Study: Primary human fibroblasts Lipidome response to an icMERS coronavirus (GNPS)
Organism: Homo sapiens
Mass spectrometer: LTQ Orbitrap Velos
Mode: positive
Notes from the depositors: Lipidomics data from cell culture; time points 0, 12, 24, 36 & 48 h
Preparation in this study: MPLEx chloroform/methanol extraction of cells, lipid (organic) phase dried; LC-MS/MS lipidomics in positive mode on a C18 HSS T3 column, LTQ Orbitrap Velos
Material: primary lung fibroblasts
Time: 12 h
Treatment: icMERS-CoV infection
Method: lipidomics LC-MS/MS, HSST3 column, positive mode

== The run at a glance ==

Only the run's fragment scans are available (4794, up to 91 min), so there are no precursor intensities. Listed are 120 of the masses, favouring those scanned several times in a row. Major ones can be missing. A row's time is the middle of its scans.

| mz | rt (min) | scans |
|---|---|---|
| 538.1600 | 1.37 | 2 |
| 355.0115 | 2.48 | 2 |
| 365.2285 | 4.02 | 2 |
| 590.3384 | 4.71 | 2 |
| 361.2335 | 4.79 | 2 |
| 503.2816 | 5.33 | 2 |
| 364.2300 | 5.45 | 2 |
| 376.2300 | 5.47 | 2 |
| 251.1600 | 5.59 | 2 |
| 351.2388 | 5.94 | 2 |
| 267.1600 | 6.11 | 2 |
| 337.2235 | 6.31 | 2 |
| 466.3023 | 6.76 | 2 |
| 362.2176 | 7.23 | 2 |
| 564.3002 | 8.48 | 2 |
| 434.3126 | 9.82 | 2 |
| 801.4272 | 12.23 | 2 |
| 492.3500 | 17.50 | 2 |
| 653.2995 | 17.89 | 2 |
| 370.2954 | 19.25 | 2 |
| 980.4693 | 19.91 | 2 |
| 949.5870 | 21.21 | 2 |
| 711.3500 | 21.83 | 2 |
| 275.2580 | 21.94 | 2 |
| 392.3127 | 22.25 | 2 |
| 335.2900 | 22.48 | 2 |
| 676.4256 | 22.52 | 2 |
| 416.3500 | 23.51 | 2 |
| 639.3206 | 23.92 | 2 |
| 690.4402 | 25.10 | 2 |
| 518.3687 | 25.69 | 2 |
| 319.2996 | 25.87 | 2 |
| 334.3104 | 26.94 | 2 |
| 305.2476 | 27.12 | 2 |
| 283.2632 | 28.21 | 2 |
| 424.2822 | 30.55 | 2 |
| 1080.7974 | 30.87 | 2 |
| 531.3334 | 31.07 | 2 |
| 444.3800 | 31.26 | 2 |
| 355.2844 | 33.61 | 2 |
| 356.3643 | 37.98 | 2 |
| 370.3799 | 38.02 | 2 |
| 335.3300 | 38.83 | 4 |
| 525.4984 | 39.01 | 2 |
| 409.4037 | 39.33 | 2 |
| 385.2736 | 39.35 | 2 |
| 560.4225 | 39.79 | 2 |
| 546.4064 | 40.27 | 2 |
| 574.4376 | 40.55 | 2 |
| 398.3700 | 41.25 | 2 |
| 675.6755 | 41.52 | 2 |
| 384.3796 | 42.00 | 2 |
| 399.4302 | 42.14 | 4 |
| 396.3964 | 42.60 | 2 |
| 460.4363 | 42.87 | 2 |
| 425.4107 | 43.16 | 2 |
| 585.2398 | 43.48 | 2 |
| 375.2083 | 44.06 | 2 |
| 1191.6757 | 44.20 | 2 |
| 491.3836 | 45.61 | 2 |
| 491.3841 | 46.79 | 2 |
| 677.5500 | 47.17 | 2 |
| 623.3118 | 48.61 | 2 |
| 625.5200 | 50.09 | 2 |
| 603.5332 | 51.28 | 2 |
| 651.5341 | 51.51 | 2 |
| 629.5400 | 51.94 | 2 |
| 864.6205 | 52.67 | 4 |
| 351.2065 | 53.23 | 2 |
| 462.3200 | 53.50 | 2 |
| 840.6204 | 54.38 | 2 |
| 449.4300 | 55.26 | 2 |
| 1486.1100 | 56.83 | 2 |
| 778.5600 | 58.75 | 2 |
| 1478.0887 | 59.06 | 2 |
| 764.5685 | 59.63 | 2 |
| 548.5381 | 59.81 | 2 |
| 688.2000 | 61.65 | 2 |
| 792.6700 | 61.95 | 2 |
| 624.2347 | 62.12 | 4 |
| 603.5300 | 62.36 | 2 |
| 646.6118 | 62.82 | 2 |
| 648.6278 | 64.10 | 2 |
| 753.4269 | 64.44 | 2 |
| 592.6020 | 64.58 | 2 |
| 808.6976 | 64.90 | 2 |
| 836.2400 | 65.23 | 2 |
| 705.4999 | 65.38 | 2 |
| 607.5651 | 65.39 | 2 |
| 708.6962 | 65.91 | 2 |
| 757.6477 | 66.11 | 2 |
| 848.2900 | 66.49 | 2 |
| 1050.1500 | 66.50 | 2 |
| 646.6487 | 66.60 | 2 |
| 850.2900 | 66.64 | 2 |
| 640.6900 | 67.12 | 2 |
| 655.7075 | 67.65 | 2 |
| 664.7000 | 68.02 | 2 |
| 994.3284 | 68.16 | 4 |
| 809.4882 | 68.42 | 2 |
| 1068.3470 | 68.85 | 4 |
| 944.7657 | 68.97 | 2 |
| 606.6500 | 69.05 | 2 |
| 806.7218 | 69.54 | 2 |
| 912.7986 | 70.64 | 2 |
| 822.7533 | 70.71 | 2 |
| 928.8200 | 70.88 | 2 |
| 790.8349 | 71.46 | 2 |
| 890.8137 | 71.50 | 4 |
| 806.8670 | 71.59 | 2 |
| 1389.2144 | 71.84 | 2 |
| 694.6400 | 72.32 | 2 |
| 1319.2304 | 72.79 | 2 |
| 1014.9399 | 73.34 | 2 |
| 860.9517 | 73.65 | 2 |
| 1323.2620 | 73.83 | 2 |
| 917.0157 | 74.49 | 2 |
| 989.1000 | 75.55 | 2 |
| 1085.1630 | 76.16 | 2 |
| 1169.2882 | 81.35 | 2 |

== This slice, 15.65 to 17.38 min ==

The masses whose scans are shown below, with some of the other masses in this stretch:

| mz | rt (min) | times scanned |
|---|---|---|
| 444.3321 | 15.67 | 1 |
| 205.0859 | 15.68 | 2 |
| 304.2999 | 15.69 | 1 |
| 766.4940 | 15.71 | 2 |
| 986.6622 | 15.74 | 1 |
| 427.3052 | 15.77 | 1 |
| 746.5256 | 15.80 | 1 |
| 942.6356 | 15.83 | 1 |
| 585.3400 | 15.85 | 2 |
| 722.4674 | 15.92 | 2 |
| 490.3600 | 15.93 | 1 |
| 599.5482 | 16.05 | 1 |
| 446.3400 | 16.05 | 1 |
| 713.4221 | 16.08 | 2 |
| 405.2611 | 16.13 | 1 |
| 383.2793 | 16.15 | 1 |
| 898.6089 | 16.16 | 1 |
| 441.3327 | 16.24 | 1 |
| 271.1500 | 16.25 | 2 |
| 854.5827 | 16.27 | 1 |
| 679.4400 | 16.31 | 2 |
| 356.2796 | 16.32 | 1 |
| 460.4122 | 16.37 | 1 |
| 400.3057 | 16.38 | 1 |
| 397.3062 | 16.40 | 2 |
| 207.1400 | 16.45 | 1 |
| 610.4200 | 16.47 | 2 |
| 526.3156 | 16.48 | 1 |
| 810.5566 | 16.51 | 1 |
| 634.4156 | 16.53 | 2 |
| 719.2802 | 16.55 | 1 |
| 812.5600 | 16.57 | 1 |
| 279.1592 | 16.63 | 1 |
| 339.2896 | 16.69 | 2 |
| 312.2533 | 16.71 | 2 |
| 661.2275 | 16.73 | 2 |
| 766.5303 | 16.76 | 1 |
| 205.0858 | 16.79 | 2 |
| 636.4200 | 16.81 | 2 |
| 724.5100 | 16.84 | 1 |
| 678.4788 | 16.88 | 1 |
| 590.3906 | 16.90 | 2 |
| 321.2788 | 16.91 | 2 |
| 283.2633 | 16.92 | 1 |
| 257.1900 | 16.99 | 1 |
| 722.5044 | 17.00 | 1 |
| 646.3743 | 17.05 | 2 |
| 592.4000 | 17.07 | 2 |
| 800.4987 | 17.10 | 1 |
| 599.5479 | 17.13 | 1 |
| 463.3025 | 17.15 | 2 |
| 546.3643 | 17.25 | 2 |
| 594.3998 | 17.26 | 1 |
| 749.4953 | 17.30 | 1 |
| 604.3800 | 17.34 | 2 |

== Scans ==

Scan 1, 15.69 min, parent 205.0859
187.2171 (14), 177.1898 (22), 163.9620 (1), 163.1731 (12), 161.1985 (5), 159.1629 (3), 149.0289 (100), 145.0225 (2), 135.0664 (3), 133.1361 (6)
Composition C12H13O3+; not identified further. A better scan would help confirm this. Some main peaks are unassigned, so the spectrum may be mixed.

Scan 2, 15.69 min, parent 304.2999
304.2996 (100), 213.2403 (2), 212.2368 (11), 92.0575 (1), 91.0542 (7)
Benzododecinium, CCCCCCCCCCCC[N+](C)(C)Cc1ccccc1 or a close isomer (C21H38N, [M]+). Estimated probability 0.96.
Peak assignments: 304.2996 C21H38N+ (precursor) | 212.2368 C14H30N+ (loss of C7H8) | 91.0542 C7H7+
Chance of each structure for C21H38N [M]+: 0.48 Benzododecinium, CCCCCCCCCCCC[N+](C)(C)Cc1ccccc1 | 0.52 none of these

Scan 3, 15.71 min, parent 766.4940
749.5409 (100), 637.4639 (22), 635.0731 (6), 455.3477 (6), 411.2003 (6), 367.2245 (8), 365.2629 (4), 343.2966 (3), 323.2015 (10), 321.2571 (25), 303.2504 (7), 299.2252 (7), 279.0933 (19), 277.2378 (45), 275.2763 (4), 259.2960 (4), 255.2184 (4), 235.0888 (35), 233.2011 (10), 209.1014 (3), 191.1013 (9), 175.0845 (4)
Composition C38H72NO14+; not identified further. A better scan would help confirm this. Some main peaks are unassigned, so the spectrum may be mixed.

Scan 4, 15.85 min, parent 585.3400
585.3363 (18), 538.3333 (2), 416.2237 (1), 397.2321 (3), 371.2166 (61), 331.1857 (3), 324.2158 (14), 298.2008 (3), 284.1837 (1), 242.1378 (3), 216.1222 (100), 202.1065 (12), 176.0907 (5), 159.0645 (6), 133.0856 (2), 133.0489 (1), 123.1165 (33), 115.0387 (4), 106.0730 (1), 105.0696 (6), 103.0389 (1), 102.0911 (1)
Small ions: 123.1165 C9H15+, 105.0696 C8H9+.

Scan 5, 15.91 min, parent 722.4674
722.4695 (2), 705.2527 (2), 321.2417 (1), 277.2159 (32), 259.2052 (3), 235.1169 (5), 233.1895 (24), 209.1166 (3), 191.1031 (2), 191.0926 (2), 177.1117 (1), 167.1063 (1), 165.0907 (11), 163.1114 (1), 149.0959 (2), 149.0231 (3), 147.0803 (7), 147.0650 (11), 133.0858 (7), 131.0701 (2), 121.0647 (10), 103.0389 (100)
[M+NH4]+ of C36H64O13; a weak lead is CCCCCCCCc1ccc(OCCOCCOCCOCCOCCOCCOCCOCCOCCOCCOCC(=O)O)cc1 or something close to it. Estimated probability 0.51.
Peak assignments: 722.4695 C36H68NO13+ (precursor) | 277.2159 C18H29O2+ | 235.1169 C10H19O6+ | 233.1895 C16H25O+ | 165.0907 C10H13O2+ | 147.0803 C10H11O+ | 147.0650 C6H11O4+ | 133.0858 C6H13O3+ | 121.0647 C8H9O+ | 103.0389 C4H7O3+

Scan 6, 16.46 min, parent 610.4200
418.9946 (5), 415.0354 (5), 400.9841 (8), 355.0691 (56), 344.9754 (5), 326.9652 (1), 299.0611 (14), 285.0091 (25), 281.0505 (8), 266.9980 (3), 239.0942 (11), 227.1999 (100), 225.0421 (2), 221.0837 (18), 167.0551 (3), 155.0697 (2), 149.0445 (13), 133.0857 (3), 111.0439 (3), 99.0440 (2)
Reads as siloxane background ion. Estimated probability 0.95.

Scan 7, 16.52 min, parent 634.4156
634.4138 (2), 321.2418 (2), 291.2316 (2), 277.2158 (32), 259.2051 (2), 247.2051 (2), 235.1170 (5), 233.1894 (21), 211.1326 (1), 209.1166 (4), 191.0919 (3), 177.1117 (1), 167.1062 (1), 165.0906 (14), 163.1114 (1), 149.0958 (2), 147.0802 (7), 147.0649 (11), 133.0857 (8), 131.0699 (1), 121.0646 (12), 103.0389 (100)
Likely formula C32H56O11 ([M+NH4]+, ion C32H60NO11+). Estimated probability 0.92.
Peak assignments: 634.4138 C32H60NO11+ (precursor) | 277.2158 C18H29O2+ | 235.1170 C10H19O6+ | 233.1894 C16H25O+ | 209.1166 C12H17O3+ | 165.0906 C10H13O2+ | 147.0802 C10H11O+ | 147.0649 C6H11O4+ | 133.0857 C6H13O3+ | 121.0646 C8H9O+ | 103.0389 C4H7O3+
Chance of each structure for C32H56O11 [M+NH4]+: 0.16 CC(C)(C)CC(C)(C)c1ccc(OCCOCCOCCOCCOCCOCCOCCOCCOCC(=O)O)cc1 (in silico) | 0.07 CCCCCCCCc1ccc(OCCOCCOCCOCCOCCOCCOCCOCCOCC(=O)O)cc1 | 0.04 CCCCCCCCc1ccccc1OCCOCCOCCOCCOCCOCCOCCOCCOCC(=O)O | 0.73 none of these

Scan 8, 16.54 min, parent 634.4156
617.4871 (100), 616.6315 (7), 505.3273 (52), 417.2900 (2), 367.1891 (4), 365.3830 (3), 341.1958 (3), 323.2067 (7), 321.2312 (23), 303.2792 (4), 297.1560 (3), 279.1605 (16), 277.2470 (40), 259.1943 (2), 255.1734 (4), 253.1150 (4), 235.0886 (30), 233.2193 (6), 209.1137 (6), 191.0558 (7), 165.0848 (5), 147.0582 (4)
Composition C32H60NO11+; not identified further. A better scan would help confirm this. Some main peaks are unassigned, so the spectrum may be mixed.

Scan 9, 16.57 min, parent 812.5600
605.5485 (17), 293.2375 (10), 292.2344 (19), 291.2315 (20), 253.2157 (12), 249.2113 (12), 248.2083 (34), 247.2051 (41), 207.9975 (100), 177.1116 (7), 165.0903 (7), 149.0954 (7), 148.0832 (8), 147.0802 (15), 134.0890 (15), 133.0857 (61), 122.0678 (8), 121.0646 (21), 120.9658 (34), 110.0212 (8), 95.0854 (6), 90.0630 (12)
Best ion formula, uncertain: C41H80NO14+. What was isolated is the M+2 isotope of that ion.

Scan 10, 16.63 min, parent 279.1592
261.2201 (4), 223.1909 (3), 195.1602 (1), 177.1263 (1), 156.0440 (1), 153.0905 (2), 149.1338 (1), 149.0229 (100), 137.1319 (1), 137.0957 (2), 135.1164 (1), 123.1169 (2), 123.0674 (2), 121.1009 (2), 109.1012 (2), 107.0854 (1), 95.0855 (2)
Formula C16H22O4, ion [M+H]+. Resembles Dibutyl phthalate (CCCCOC(=O)c1ccccc1C(=O)OCCCC) but not peak for peak; possibly an isomer.
Peak assignments: 149.0229 C8H5O3+ (loss of C8H18O) | 137.1319 C10H17+ (loss of C6H6O4) | 137.0957 C9H13O+ (loss of C7H10O3) | 135.1164 C10H15+ (loss of C6H8O4) | 123.1169 C9H15+ (loss of C7H8O4) | 121.1009 C9H13+ (loss of C7H10O4) | 109.1012 C8H13+ (loss of C8H10O4) | 95.0855 C7H11+ (loss of C9H12O4)

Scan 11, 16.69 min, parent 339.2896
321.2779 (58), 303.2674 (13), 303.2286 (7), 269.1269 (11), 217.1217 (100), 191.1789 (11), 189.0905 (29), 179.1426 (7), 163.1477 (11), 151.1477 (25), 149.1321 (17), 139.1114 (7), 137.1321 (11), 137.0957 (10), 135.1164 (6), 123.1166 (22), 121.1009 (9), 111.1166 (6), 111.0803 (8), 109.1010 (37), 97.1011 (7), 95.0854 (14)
Composition C21H39O3+; not identified further. Estimated probability 0.99.
Peak assignments: 321.2779 C21H37O2+ (loss of H2O) | 303.2674 C21H35O+ (loss of 2 H2O) | 191.1789 C14H23+ (loss of C7H16O3) | 179.1426 C12H19O+ (loss of C9H20O2) | 163.1477 C12H19+ (loss of C9H20O3) | 151.1477 C11H19+ (loss of C10H20O3) | 149.1321 C11H17+ (loss of C10H22O3) | 139.1114 C9H15O+ | 137.1321 C10H17+ | 137.0957 C9H13O+ | 135.1164 C10H15+ | 123.1166 C9H15+ | 121.1009 C9H13+ | 111.1166 C8H15+ | 111.0803 C7H11O+ | 109.1010 C8H13+ | 97.1011 C7H13+ | 95.0854 C7H11+

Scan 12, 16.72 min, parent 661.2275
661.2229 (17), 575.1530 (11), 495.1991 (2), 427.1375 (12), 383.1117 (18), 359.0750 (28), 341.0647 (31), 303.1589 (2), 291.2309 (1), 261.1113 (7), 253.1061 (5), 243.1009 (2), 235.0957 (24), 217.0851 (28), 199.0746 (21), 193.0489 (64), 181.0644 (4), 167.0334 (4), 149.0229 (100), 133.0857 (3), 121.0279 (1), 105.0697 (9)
Best ion formula, uncertain: C36H37O12+. Estimated probability 0.72.
Peak assignments: 661.2229 C36H37O12+ (precursor) | 575.1530 C31H27O11+ (loss of C5H10O) | 427.1375 C23H23O8+ | 383.1117 C21H19O7+ | 359.0750 C18H15O8+ | 341.0647 C18H13O7+ | 261.1113 C15H17O4+ | 253.1061 C13H17O5+ | 235.0957 C13H15O4+ | 217.0851 C13H13O3+ | 199.0746 C13H11O2+ | 193.0489 C10H9O4+ | 149.0229 C8H5O3+ | 105.0697 C8H9+
Chance of each structure for C36H36O12 [M+H]+: 0.15 CC1(C)COC(=O)c2ccccc2C(=O)OCCOC(=O)c2ccccc2C(=O)OCC(C)(C)COC(=O)c2ccccc2C(=O)OC1 (in silico) | 0.85 none of these

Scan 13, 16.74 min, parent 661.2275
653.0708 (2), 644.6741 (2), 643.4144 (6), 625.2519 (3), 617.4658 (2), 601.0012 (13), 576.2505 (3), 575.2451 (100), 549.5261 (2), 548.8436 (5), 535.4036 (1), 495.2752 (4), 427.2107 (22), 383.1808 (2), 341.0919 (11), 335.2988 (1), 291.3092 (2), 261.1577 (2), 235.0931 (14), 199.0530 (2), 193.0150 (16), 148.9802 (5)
Best ion formula, uncertain: C36H37O12+. A better scan would help confirm this. Some main peaks are unassigned, so the spectrum may be mixed.

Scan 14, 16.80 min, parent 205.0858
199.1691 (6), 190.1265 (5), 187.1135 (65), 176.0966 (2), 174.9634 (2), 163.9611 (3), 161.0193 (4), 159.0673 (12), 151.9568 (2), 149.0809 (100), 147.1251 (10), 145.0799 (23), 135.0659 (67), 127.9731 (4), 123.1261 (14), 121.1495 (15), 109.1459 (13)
Composition C12H13O3+; not identified further. A better scan would help confirm this. Some main peaks are unassigned, so the spectrum may be mixed.

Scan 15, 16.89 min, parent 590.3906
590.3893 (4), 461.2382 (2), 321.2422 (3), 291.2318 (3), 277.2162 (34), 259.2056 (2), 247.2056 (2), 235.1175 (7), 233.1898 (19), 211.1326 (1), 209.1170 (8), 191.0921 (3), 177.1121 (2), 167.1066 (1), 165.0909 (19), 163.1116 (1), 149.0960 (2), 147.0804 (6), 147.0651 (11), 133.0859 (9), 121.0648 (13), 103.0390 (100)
Likely formula C30H52O10 ([M+NH4]+, ion C30H56NO10+). Estimated probability 0.98.
Peak assignments: 590.3893 C30H56NO10+ (precursor) | 277.2162 C18H29O2+ | 235.1175 C10H19O6+ | 233.1898 C16H25O+ | 209.1170 C12H17O3+ | 165.0909 C10H13O2+ | 147.0804 C10H11O+ | 147.0651 C6H11O4+ | 133.0859 C6H13O3+ | 121.0648 C8H9O+ | 103.0390 C4H7O3+
Chance of each structure for C30H52O10 [M+NH4]+: 0.20 CC(C)(C)CC(C)(C)c1ccc(OCCOCCOCCOCCOCCOCCOCCOCC(=O)O)cc1 (in silico) | 0.08 CCCCCCCCc1ccc(OCCOCCOCCOCCOCCOCCOCCOCC(=O)O)cc1 | 0.72 none of these

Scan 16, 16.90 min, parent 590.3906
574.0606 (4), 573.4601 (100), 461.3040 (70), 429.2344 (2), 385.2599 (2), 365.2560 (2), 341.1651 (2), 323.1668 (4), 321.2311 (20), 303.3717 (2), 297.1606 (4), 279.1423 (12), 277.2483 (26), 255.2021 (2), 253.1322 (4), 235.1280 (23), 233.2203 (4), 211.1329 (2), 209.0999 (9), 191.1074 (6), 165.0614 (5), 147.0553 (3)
Composition C30H56NO10+; not identified further. A better scan would help confirm this. Some main peaks are unassigned, so the spectrum may be mixed.

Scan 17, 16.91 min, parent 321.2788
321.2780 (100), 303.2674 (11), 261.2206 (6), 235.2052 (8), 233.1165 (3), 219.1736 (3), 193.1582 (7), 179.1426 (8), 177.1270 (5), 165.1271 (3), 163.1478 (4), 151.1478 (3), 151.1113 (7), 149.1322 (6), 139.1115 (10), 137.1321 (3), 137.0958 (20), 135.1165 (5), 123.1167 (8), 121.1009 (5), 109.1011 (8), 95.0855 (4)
Likely formula C21H36O2 ([M+H]+, ion C21H37O2+). Estimated probability 0.76.
Peak assignments: 321.2780 C21H37O2+ (precursor) | 303.2674 C21H35O+ (loss of H2O) | 261.2206 C18H29O+ (loss of C3H8O) | 235.2052 C16H27O+ (loss of C5H10O) | 219.1736 C15H23O+ (loss of C6H14O) | 193.1582 C13H21O+ (loss of C8H16O) | 179.1426 C12H19O+ (loss of C9H18O) | 177.1270 C12H17O+ (loss of C9H20O) | 165.1271 C11H17O+ (loss of C10H20O) | 163.1478 C12H19+ (loss of C9H18O2) | 151.1478 C11H19+ (loss of C10H18O2) | 151.1113 C10H15O+ (loss of C11H22O) | 149.1322 C11H17+ (loss of C10H20O2) | 139.1115 C9H15O+ (loss of C12H22O) | 137.1321 C10H17+ (loss of C11H20O2) | 137.0958 C9H13O+ (loss of C12H24O) | 135.1165 C10H15+ (loss of C11H22O2) | 123.1167 C9H15+ (loss of C12H22O2) | 121.1009 C9H13+ | 109.1011 C8H13+ | 95.0855 C7H11+

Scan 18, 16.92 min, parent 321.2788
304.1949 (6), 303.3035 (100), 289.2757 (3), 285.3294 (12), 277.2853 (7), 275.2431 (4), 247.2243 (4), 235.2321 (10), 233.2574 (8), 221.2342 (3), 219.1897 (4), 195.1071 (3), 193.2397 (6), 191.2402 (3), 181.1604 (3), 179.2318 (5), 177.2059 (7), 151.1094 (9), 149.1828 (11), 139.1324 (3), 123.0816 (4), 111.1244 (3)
Composition C21H37O2+; not identified further. A better scan would help confirm this. Some main peaks are unassigned, so the spectrum may be mixed.

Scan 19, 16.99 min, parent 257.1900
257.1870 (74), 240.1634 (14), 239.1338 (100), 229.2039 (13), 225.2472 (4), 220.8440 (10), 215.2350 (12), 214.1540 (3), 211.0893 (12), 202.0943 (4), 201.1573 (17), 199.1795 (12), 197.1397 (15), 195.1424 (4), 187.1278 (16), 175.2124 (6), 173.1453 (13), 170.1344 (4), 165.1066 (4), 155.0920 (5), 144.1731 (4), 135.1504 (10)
Precursor loses NH3 to 240.1634.

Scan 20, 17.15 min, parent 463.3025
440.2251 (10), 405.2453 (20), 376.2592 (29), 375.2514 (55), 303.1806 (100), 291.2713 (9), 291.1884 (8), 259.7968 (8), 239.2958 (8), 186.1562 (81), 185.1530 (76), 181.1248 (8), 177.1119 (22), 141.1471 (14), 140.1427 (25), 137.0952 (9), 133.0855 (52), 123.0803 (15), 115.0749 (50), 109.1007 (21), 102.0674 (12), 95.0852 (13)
Likely formula C25H44O6 ([M+Na]+, ion C25H44NaO6+). Another ion of the same compound would help confirm this. Estimated probability 0.80.
Peak assignments: 303.1806 C15H27O6+ (loss of C10H17Na) | 185.1530 C11H21O2+ | 137.0952 C9H13O+ | 123.0803 C8H11O+ | 115.0749 C6H11O2+ | 109.1007 C8H13+ | 95.0852 C7H11+

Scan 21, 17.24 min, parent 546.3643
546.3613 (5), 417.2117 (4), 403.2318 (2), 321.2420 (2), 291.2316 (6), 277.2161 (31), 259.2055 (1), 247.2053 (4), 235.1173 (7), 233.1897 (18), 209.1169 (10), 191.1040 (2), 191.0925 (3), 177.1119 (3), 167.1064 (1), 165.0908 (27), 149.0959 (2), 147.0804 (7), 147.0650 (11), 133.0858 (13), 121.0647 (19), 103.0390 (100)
Likely formula C28H48O9 ([M+NH4]+, ion C28H52NO9+). Estimated probability 0.99. Class: Benzene and substituted derivatives.
Peak assignments: 546.3613 C28H52NO9+ (precursor) | 417.2117 C20H33O9+ (loss of C8H19N) | 291.2316 C19H31O2+ | 277.2161 C18H29O2+ | 235.1173 C10H19O6+ | 233.1897 C16H25O+ | 209.1169 C12H17O3+ | 165.0908 C10H13O2+ | 147.0804 C10H11O+ | 147.0650 C6H11O4+ | 133.0858 C6H13O3+ | 121.0647 C8H9O+ | 103.0390 C4H7O3+
Chance of each structure for C28H48O9 [M+NH4]+: 0.21 CC(C)(C)CC(C)(C)c1ccc(OCCOCCOCCOCCOCCOCCOCC(=O)O)cc1 (in silico) | 0.79 none of these

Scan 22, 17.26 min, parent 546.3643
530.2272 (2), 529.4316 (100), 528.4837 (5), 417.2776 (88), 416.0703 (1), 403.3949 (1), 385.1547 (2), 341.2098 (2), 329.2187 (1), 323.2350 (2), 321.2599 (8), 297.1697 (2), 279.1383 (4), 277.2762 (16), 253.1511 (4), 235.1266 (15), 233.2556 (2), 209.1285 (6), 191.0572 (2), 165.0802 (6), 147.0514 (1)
Composition C28H52NO9+; not identified further. A better scan would help confirm this. Some main peaks are unassigned, so the spectrum may be mixed.

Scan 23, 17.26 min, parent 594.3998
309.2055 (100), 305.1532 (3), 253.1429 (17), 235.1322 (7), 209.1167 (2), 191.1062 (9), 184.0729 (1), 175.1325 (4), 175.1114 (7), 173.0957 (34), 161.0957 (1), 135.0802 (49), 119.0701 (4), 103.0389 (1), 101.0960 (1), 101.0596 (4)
Likely formula C33H52O8 ([M+NH4]+, ion C33H56NO8+). Estimated probability 0.99.
Peak assignments: 309.2055 C18H29O4+ | 253.1429 C14H21O4+ | 235.1322 C14H19O3+ | 191.1062 C12H15O2+ | 175.1325 C9H19O3+ | 175.1114 C12H15O+ | 173.0957 C12H13O+ | 135.0802 C9H11O+
Chance of each structure for C33H52O8 [M+NH4]+: 0.21 CCCCOCCOCC(O)COc1ccc(C(C)(C)c2ccc(OCC(O)COCCOCCCC)cc2)cc1 (in silico) | 0.79 none of these

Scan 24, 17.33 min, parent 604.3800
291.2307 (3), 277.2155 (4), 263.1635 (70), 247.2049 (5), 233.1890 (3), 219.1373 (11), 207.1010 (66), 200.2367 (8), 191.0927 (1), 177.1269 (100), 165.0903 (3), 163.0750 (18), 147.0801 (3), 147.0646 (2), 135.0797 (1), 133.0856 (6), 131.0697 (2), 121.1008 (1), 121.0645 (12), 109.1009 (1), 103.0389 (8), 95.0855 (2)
[M+NH4]+ of C34H50O8; probably Cc1cc(CCC(=O)OCCOCCOCCOC(=O)CCc2cc(C)c(O)c(C(C)(C)C)c2)cc(C(C)(C)C)c1O or a near isomer. Estimated probability 0.90. Class: Benzene and substituted derivatives.
Peak assignments: 277.2155 C18H29O2+ | 263.1635 C16H23O3+ | 247.2049 C17H27O+ | 219.1373 C14H19O2+ | 207.1010 C12H15O3+ | 200.2367 C13H30N+ | 177.1269 C12H17O+ | 163.0750 C10H11O2+ | 121.0645 C8H9O+ | 103.0389 C4H7O3+
Chance of each structure for C34H50O8 [M+NH4]+: 0.41 Cc1cc(CCC(=O)OCCOCCOCCOC(=O)CCc2cc(C)c(O)c(C(C)(C)C)c2)cc(C(C)(C)C)c1O | 0.59 none of these

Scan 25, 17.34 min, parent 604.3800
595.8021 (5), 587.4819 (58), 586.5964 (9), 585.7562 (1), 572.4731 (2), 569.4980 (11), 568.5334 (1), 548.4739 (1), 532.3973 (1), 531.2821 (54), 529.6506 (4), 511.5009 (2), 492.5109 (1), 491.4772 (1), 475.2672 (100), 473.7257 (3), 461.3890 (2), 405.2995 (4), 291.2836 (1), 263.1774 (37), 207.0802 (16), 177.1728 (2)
[M+NH4]+ of C34H50O8, probably Cc1cc(CCC(=O)OCCOCCOCCOC(=O)CCc2cc(C)c(O)c(C(C)(C)C)c2)cc(C(C)(C)C)c1O. A better scan would help confirm this. Estimated probability 0.79.
Peak assignments: 475.2672 C27H39O7+ (loss of C7H15NO) | 405.2995 C25H41O4+ (loss of C9H13NO4) | 263.1774 C20H23+ | 207.0802 C15H11O+
Chance of each structure for C34H50O8 [M+NH4]+: 0.79 Cc1cc(CCC(=O)OCCOCCOCCOC(=O)CCc2cc(C)c(O)c(C(C)(C)C)c2)cc(C(C)(C)C)c1O | 0.21 none of these

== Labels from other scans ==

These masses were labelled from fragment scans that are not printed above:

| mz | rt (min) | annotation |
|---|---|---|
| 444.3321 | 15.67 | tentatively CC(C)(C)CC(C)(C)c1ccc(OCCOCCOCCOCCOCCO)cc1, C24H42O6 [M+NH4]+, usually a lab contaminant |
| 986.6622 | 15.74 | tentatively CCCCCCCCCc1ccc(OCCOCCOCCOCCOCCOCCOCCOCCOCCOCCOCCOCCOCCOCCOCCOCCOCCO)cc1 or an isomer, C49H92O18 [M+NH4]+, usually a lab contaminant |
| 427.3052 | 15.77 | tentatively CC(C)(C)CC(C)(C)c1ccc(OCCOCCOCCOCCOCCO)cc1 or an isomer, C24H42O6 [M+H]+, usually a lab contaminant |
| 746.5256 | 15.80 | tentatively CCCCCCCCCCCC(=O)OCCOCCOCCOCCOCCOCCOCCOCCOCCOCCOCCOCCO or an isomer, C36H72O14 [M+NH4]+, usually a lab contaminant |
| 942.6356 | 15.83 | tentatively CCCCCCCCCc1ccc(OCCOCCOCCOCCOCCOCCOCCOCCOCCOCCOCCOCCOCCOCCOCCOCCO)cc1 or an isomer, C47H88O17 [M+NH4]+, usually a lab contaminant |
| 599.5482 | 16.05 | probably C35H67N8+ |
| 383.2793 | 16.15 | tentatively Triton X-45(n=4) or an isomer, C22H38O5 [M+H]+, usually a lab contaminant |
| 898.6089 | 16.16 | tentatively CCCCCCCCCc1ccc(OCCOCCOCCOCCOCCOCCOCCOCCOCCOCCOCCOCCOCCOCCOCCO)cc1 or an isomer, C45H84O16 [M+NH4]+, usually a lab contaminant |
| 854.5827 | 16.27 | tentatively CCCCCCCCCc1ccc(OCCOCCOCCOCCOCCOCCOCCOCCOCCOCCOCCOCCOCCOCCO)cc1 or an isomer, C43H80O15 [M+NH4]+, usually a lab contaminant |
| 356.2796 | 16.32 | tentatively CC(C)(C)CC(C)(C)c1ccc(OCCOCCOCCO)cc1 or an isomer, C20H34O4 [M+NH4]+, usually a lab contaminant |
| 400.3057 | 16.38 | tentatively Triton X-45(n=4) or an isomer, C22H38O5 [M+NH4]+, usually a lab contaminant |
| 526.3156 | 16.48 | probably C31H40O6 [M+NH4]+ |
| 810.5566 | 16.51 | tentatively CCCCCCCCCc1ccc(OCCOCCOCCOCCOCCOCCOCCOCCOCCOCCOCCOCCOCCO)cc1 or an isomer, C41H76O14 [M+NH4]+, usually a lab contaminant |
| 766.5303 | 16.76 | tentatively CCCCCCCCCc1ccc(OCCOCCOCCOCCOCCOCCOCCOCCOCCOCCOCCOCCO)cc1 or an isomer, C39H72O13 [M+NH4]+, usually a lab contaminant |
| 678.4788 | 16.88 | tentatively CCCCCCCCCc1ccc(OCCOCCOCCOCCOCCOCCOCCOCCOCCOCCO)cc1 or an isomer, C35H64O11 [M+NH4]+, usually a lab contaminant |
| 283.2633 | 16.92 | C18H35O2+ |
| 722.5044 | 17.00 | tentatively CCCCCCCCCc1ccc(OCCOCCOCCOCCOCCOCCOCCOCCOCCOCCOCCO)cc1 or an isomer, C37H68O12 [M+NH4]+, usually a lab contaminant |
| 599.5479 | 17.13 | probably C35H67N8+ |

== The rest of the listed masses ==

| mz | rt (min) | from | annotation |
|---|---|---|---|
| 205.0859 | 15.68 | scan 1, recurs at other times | probably C12H13O3+ (the spectrum may be mixed) (perhaps background, or a peak's tail) |
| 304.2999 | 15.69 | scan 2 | Benzododecinium or an isomer, C21H38N [M]+, usually a lab contaminant |
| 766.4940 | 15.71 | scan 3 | probably C38H72NO14+ (the spectrum may be mixed), in a PEG-type series, so probably a contaminant |
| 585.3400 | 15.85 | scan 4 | not assigned |
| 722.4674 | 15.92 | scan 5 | tentatively CCCCCCCCc1ccc(OCCOCCOCCOCCOCCOCCOCCOCCOCCOCCOCC(=O)O)cc1 or an isomer, C36H64O13 [M+NH4]+, usually a lab contaminant |
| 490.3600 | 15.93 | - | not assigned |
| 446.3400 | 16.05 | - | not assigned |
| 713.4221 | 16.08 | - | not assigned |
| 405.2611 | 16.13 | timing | probably [M+Na]+ of the molecule that gives 383.2793 (tentatively Triton X-45(n=4) or an isomer), usually a lab contaminant |
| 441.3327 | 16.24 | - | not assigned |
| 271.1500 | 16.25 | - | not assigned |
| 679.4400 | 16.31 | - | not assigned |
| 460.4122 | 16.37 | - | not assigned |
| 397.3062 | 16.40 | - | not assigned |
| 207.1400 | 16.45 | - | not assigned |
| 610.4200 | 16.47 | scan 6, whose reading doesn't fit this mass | not assigned |
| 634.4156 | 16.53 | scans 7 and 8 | probably C32H56O11 [M+NH4]+ |
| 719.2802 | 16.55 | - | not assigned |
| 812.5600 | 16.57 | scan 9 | perhaps an isotope peak of C41H80NO14+ |
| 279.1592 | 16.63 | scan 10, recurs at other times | tentatively Dibutyl phthalate or an isomer, C16H22O4 [M+H]+, usually a lab contaminant (perhaps background, or a peak's tail) |
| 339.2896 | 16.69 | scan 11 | C21H39O3+ |
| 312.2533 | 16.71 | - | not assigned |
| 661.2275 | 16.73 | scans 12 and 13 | tentatively C36H37O12+ |
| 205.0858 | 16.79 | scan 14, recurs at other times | probably C12H13O3+ (the spectrum may be mixed) (perhaps background, or a peak's tail) |
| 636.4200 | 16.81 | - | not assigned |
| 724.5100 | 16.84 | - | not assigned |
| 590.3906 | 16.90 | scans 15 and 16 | probably C30H52O10 [M+NH4]+ |
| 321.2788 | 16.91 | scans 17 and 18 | probably C21H36O2 [M+H]+ |
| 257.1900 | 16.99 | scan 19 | not assigned |
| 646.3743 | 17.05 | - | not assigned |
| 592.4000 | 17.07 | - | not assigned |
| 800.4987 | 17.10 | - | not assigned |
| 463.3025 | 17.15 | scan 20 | probably C25H44O6 [M+Na]+ |
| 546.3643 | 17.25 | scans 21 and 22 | probably C28H48O9 [M+NH4]+ |
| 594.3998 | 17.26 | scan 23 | probably C33H52O8 [M+NH4]+ |
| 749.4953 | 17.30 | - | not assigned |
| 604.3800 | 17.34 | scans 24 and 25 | likely Cc1cc(CCC(=O)OCCOCCOCCOC(=O)CCc2cc(C)c(O)c(C(C)(C)C)c2)cc(C(C)(C)C)c1O or an isomer, C34H50O8 [M+NH4]+, usually a lab contaminant |

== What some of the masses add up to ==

- At 16.15 min, 2 masses probably come from one molecule, tentatively Triton X-45(n=4) or an isomer (C22H38O5), usually a lab contaminant: 383.2793 [M+H]+ and 405.2611 [M+Na]+.